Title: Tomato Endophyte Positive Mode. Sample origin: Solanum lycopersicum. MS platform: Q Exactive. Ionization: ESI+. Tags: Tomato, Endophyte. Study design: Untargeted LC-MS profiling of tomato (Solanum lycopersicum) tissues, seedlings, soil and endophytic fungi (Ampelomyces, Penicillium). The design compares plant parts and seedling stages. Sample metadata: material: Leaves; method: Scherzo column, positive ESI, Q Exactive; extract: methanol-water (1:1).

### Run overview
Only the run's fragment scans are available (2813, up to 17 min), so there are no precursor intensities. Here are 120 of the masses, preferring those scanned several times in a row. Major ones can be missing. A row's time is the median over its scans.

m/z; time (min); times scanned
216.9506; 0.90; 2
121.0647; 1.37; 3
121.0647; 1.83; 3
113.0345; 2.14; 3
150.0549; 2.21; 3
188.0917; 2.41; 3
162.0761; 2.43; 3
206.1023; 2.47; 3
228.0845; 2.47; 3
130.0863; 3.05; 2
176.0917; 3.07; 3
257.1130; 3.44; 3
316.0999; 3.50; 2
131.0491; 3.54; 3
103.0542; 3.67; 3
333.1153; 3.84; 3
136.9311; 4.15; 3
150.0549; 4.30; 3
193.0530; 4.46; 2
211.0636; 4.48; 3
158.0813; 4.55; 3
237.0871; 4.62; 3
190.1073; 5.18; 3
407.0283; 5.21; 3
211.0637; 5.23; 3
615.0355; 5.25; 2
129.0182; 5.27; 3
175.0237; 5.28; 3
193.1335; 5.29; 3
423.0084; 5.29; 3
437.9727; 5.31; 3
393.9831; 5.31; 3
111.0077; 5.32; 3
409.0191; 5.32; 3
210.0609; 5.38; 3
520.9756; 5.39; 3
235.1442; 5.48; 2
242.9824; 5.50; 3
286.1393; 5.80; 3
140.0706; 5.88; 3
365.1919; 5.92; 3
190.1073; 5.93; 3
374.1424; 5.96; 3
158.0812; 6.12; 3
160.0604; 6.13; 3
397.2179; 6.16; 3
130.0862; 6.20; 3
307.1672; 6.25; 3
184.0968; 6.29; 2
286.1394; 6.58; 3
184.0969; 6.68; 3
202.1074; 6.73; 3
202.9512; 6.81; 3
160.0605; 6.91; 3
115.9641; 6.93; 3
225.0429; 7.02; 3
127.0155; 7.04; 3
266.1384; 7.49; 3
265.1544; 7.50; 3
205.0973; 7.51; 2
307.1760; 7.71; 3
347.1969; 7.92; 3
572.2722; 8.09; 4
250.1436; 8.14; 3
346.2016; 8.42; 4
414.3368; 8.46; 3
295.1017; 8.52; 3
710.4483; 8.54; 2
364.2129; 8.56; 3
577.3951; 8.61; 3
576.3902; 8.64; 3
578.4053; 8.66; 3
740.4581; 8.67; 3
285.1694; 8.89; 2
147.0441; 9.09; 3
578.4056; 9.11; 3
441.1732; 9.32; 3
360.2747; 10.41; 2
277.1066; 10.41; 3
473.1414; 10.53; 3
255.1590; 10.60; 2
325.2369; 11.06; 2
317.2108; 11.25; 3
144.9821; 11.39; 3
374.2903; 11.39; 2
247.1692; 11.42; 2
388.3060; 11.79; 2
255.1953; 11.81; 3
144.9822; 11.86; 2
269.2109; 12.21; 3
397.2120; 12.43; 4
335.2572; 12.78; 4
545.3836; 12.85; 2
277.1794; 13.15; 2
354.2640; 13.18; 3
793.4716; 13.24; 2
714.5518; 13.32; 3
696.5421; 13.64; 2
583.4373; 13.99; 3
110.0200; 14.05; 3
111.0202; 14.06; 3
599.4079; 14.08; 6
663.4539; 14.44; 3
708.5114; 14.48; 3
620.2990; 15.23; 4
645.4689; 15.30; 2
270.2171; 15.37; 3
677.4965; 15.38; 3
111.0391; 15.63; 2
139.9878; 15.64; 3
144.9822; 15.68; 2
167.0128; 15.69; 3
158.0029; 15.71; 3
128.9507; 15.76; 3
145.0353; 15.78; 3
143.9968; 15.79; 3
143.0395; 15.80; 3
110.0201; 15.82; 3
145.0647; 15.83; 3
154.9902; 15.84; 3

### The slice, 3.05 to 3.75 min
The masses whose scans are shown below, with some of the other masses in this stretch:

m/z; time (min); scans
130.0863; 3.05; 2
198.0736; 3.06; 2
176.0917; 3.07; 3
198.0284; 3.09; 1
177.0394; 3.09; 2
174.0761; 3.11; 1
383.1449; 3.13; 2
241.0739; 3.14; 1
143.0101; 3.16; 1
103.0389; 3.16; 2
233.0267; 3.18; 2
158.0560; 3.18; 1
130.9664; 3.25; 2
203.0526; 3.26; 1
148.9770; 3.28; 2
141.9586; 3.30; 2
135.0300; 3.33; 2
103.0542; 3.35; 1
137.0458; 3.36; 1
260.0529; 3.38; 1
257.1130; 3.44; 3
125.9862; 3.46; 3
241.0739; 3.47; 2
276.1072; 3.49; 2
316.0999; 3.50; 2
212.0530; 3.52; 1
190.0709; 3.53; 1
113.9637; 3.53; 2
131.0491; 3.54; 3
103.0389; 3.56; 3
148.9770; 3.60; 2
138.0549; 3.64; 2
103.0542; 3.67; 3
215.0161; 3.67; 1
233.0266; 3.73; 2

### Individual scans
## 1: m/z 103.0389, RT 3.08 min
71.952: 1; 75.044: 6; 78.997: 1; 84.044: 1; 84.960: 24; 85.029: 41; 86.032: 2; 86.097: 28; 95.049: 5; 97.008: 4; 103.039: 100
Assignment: Losses from the precursor: H2O to 85.029, CO to 75.044. Low-mass fragments fit 85.029 C4H5O2+, 75.044 C3H7O2+. No formula scored well. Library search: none.

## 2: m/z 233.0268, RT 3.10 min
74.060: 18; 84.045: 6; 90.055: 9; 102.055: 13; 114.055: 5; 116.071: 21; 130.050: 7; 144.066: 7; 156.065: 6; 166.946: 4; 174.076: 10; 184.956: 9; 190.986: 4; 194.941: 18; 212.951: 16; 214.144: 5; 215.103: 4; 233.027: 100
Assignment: No formula scored well. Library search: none.

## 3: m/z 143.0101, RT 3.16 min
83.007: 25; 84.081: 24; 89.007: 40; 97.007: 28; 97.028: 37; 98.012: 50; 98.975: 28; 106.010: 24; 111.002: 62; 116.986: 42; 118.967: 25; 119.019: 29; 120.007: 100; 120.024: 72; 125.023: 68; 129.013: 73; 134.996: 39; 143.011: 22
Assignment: No formula scored well. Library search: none.

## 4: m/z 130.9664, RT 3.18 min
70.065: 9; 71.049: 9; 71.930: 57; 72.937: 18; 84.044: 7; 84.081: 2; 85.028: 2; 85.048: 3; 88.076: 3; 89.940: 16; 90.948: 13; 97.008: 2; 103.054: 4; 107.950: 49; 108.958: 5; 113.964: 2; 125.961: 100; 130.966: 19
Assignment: Likely inorganic or metal-containing ion. Estimated probability 0.80.

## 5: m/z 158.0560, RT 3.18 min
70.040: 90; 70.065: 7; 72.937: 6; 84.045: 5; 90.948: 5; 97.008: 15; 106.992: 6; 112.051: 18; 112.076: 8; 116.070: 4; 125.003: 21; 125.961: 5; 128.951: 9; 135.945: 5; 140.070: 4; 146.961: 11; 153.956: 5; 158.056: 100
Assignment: Ion C5H8N3O3+, likely [M+H]+ of C5H7N3O3; structure open. Estimated probability 0.94.
Structure candidates for C5H7N3O3 [M+H]+, most likely first: 2-hydroxy-3-(1,2,4-triazol-1-yl)propanoic acid, O=C(O)C(O)Cn1cncn1 0.21; other 0.79
Peak assignments: 158.056 precursor; 112.051 C4H6N3O+; 84.045 C4H6NO+; 70.065 C4H8N+

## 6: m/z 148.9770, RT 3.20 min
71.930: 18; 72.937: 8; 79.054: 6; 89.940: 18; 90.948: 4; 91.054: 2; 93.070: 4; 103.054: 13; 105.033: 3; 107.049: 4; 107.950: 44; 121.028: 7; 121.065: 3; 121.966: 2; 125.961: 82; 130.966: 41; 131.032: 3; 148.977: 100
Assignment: Probably not a sample metabolite as such: iron adduct ion, FeC2H7NO3+. Estimated probability 0.97.

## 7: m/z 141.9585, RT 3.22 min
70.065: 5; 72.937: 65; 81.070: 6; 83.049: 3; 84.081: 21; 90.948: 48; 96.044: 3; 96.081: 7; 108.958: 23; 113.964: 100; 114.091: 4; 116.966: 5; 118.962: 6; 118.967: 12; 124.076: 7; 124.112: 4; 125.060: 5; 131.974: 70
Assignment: Likely inorganic or metal-containing ion. Estimated probability 0.80.

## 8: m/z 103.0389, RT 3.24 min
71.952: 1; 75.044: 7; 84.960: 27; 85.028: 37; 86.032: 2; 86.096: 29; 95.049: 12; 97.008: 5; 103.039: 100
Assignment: Losses from the precursor: H2O to 85.028, CO to 75.044. Low-mass fragments fit 85.028 C4H5O2+, 75.044 C3H7O2+. No formula scored well. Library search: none.

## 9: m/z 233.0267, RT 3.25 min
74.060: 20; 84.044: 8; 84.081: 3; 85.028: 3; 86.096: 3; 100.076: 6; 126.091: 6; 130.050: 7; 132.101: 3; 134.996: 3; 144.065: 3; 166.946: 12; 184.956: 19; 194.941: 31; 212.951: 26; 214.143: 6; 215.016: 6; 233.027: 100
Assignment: Losses from the precursor: H2O to 215.016. No formula scored well. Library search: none.

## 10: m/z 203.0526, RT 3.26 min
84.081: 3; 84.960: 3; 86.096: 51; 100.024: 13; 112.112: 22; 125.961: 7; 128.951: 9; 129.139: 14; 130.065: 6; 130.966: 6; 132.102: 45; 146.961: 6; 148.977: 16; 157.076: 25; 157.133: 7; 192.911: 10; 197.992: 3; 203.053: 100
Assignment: Low-mass fragments fit 157.076 C10H9N2+, 130.065 C9H8N+. No formula scored well. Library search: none.

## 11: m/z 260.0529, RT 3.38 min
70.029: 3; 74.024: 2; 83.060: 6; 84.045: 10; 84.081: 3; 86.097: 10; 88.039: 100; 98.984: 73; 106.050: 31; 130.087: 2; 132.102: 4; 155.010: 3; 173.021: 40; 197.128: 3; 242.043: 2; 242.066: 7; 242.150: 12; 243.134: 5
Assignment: Likely glycero-3-phosphoserine, NC(COP(=O)(O)OCC(O)CO)C(=O)O (C6H14NO8P, [M+H]+). Estimated probability 0.73. Likely class: Glycerophospholipids.
Structure candidates for C6H14NO8P [M+H]+, most likely first: glycero-3-phosphoserine, NC(COP(=O)(O)OCC(O)CO)C(=O)O 0.73; NC(COP(=O)(O)OC(CO)CO)C(=O)O 0.05; other 0.22
Peak assignments: 173.021 C3H10O6P+; 106.050 C3H8NO3+; 98.984 H4O4P+; 88.039 C3H6NO2+; 86.097 C5H12N+; 84.045 C4H6NO+

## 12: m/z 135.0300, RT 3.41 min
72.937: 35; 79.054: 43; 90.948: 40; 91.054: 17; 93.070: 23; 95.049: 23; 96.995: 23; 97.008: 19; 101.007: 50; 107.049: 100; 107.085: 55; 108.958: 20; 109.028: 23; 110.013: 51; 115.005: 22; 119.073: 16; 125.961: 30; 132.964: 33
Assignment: Ion formula C5H3N4O+; adduct and structure open. This scan alone may not settle the call. Some main peaks are unassigned, so the spectrum may be mixed.

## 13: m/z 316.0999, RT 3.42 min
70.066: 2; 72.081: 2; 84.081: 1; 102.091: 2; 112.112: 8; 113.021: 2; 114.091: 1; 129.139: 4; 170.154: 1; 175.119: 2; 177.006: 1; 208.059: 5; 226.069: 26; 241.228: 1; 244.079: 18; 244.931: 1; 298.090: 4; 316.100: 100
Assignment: Likely N-Acetylmuramic Acid, CC(=O)NC1C(O)OC(CO)C(O)C1OC(C)C(=O)O (C11H19NO8, [M+Na]+). Estimated probability 0.79. Likely class: Organooxygen compounds.
Structure candidates for C11H19NO8 [M+Na]+, most likely first: N-Acetylmuramic Acid, CC(=O)NC1C(O)OC(CO)C(O)C1OC(C)C(=O)O 0.88; other 0.12
Peak assignments: 316.100 precursor; 298.090 C11H17NNaO7+; 244.079 C8H15NNaO6+; 226.069 C8H13NNaO5+; 208.059 C8H11NNaO4+; 114.091 C6H12NO+; 113.021 C3H6NaO3+; 112.112 C7H14N+; 102.091 C5H12NO+; 84.081 C5H10N+; 72.081 C4H10N+; 70.066 C4H8N+

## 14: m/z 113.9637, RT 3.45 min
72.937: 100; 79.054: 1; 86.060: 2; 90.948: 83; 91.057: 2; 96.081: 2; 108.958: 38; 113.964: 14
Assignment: Probably not a sample metabolite as such: iron adduct ion, FeC2H4NO+. Estimated probability 0.97.

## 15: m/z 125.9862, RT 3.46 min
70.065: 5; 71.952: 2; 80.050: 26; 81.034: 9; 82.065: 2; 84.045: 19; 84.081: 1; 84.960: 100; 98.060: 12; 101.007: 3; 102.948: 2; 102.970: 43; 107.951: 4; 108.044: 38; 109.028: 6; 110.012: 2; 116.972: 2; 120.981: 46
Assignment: Probably not a sample metabolite as such: calcium adduct ion, CaC3H4NO2+. Estimated probability 0.65.

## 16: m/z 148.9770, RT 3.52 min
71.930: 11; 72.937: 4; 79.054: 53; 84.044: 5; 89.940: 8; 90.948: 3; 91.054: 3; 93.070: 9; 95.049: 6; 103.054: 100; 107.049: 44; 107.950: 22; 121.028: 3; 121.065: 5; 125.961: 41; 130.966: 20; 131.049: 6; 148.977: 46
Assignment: Probably not a sample metabolite as such: iron adduct ion, FeC2H7NO3+. Estimated probability 0.97.

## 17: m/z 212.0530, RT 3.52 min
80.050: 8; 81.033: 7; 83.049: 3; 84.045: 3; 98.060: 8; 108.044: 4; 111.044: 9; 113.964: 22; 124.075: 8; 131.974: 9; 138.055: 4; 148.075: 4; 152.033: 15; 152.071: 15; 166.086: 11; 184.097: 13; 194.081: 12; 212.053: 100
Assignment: Ion formula C7H11NNaO5+; adduct and structure open. This ion alone may not settle the call.

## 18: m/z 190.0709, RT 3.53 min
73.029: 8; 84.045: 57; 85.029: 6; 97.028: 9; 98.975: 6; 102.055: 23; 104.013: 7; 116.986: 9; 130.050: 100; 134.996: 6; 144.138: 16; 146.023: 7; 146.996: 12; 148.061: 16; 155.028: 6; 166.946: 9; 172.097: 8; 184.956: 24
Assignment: Tentatively N-acetyl-dl-glutamic acid, CC(=O)NC(CCC(=O)O)C(=O)O (C7H11NO5, [M+H]+). Estimated probability 0.58. Likely class: Carboxylic acids and derivatives.
Structure candidates for C7H11NO5 [M+H]+, most likely first: N-acetyl-dl-glutamic acid, CC(=O)NC(CCC(=O)O)C(=O)O 0.58; other 0.42
Peak assignments: 148.061 C5H10NO4+; 130.050 C5H8NO3+; 102.055 C4H8NO2+; 97.028 C5H5O2+; 85.029 C4H5O2+; 84.045 C4H6NO+; 73.029 C3H5O2+

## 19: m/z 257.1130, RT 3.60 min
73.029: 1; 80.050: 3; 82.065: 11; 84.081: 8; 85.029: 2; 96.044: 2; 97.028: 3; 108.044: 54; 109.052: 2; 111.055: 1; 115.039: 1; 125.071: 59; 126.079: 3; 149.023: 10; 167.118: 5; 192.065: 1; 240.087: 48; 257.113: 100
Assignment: Tentatively 1-(beta-Ribofuranosyl)-1,4-dihydronicotinamide, NC(=O)C1=CN(C2OC(CO)C(O)C2O)C=CC1 (C11H16N2O5, [M+H]+). Estimated probability 0.58.
Structure candidates for C11H16N2O5 [M+H]+, most likely first: 1-(beta-Ribofuranosyl)-1,4-dihydronicotinamide, NC(=O)C1=CN(C2OC(CO)C(O)C2O)C=CC1 0.58; NC(=O)C1=CN(C2(O)COC(CO)C2O)C=CC1 0.03; other 0.39
Peak assignments: 257.113 precursor; 240.087 C11H14NO5+; 167.118 C9H15N2O+; 149.023 C8H5O3+; 125.071 C6H9N2O+; 108.044 C6H6NO+; 97.028 C5H5O2+; 85.029 C4H5O2+; 84.081 C5H10N+; 82.065 C5H8N+; 80.050 C5H6N+

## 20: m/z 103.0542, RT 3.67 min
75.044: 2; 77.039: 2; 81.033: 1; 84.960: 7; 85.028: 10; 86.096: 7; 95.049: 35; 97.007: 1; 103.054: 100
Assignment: Low-mass fragments fit 77.039 C6H5+. No formula scored well. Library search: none.

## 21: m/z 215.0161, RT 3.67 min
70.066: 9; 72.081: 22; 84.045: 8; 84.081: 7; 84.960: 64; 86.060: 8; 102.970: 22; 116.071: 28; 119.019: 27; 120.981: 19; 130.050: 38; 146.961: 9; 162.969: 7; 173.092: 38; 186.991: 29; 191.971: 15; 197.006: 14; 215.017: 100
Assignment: Likely inorganic or metal-containing ion. This scan alone may not settle the call. Estimated probability 0.78.

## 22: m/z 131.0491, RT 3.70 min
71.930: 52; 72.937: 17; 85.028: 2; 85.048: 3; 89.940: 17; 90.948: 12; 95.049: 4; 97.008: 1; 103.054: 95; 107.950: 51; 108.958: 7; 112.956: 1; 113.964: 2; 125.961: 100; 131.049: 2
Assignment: Tentatively Cinnamic acid, O=C(O)C=Cc1ccccc1 (C9H8O2, [M+H-H2O]+). Some main peaks are unassigned, so the spectrum may be mixed.

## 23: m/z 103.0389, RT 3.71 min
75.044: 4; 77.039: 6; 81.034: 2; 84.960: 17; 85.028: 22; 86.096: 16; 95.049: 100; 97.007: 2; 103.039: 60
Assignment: Losses from the precursor: H2O to 85.028. Low-mass fragments fit 85.028 C4H5O2+. No formula scored well. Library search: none.

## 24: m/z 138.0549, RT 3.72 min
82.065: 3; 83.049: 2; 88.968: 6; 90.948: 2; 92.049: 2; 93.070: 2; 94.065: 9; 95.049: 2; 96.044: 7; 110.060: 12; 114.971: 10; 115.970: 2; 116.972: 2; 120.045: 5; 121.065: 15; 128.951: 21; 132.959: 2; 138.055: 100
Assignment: Ion formula C7H8NO2+; adduct and structure open.

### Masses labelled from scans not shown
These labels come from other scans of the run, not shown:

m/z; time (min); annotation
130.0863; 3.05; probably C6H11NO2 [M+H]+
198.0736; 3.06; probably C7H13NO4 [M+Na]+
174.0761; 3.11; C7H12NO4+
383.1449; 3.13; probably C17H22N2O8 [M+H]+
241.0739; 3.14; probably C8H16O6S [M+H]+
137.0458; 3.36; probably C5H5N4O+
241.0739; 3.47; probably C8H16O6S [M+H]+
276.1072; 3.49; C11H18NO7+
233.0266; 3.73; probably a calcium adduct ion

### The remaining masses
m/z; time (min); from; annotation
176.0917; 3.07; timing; probably [M+H]+ of the molecule that gives 198.0736 (C7H13NO4)
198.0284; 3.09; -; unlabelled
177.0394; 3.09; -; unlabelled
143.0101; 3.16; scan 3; unlabelled
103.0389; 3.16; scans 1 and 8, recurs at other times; unlabelled (perhaps background, or a peak's tail)
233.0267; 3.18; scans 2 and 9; unlabelled
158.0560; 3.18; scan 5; probably C5H7N3O3 [M+H]+
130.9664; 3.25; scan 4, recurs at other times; probably an inorganic or metal-containing ion (perhaps background, or a peak's tail)
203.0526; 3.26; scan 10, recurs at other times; unlabelled (perhaps background, or a peak's tail)
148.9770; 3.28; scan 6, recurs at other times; probably an iron adduct ion (perhaps background, or a peak's tail)
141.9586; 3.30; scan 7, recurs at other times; probably an inorganic or metal-containing ion (perhaps background, or a peak's tail)
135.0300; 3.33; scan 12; probably C5H3N4O+ (the spectrum may be mixed)
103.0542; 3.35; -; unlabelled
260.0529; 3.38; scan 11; likely glycero-3-phosphoserine, C6H14NO8P [M+H]+
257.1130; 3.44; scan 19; tentatively 1-(beta-Ribofuranosyl)-1,4-dihydronicotinamide, C11H16N2O5 [M+H]+
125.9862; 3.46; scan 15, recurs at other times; probably a calcium adduct ion (perhaps background, or a peak's tail)
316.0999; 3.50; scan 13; likely N-Acetylmuramic Acid, C11H19NO8 [M+Na]+
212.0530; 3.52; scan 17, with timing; probably [M+Na]+ of the molecule that gives 190.0709 (tentatively N-acetyl-dl-glutamic acid)
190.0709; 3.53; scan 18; tentatively N-acetyl-dl-glutamic acid, C7H11NO5 [M+H]+
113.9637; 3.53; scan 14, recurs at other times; probably an iron adduct ion (perhaps background, or a peak's tail)
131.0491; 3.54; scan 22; tentatively Cinnamic acid, C9H8O2 [M+H-H2O]+ (the spectrum may be mixed)
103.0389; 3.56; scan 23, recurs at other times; unlabelled (perhaps background, or a peak's tail)
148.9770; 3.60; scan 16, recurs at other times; probably an iron adduct ion (perhaps background, or a peak's tail)
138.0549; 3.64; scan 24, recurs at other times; probably C7H8NO2+ (perhaps background, or a peak's tail)
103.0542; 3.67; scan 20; unlabelled
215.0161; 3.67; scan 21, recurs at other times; probably an inorganic or metal-containing ion (perhaps background, or a peak's tail)

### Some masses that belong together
- At 3.06 min, 2 masses probably come from one molecule, C7H13NO4: 198.0736 [M+Na]+ and 176.0917 [M+H]+.
- At 3.53 min, 2 masses probably come from one molecule, tentatively N-acetyl-dl-glutamic acid (C7H11NO5): 190.0709 [M+H]+ and 212.0530 [M+Na]+.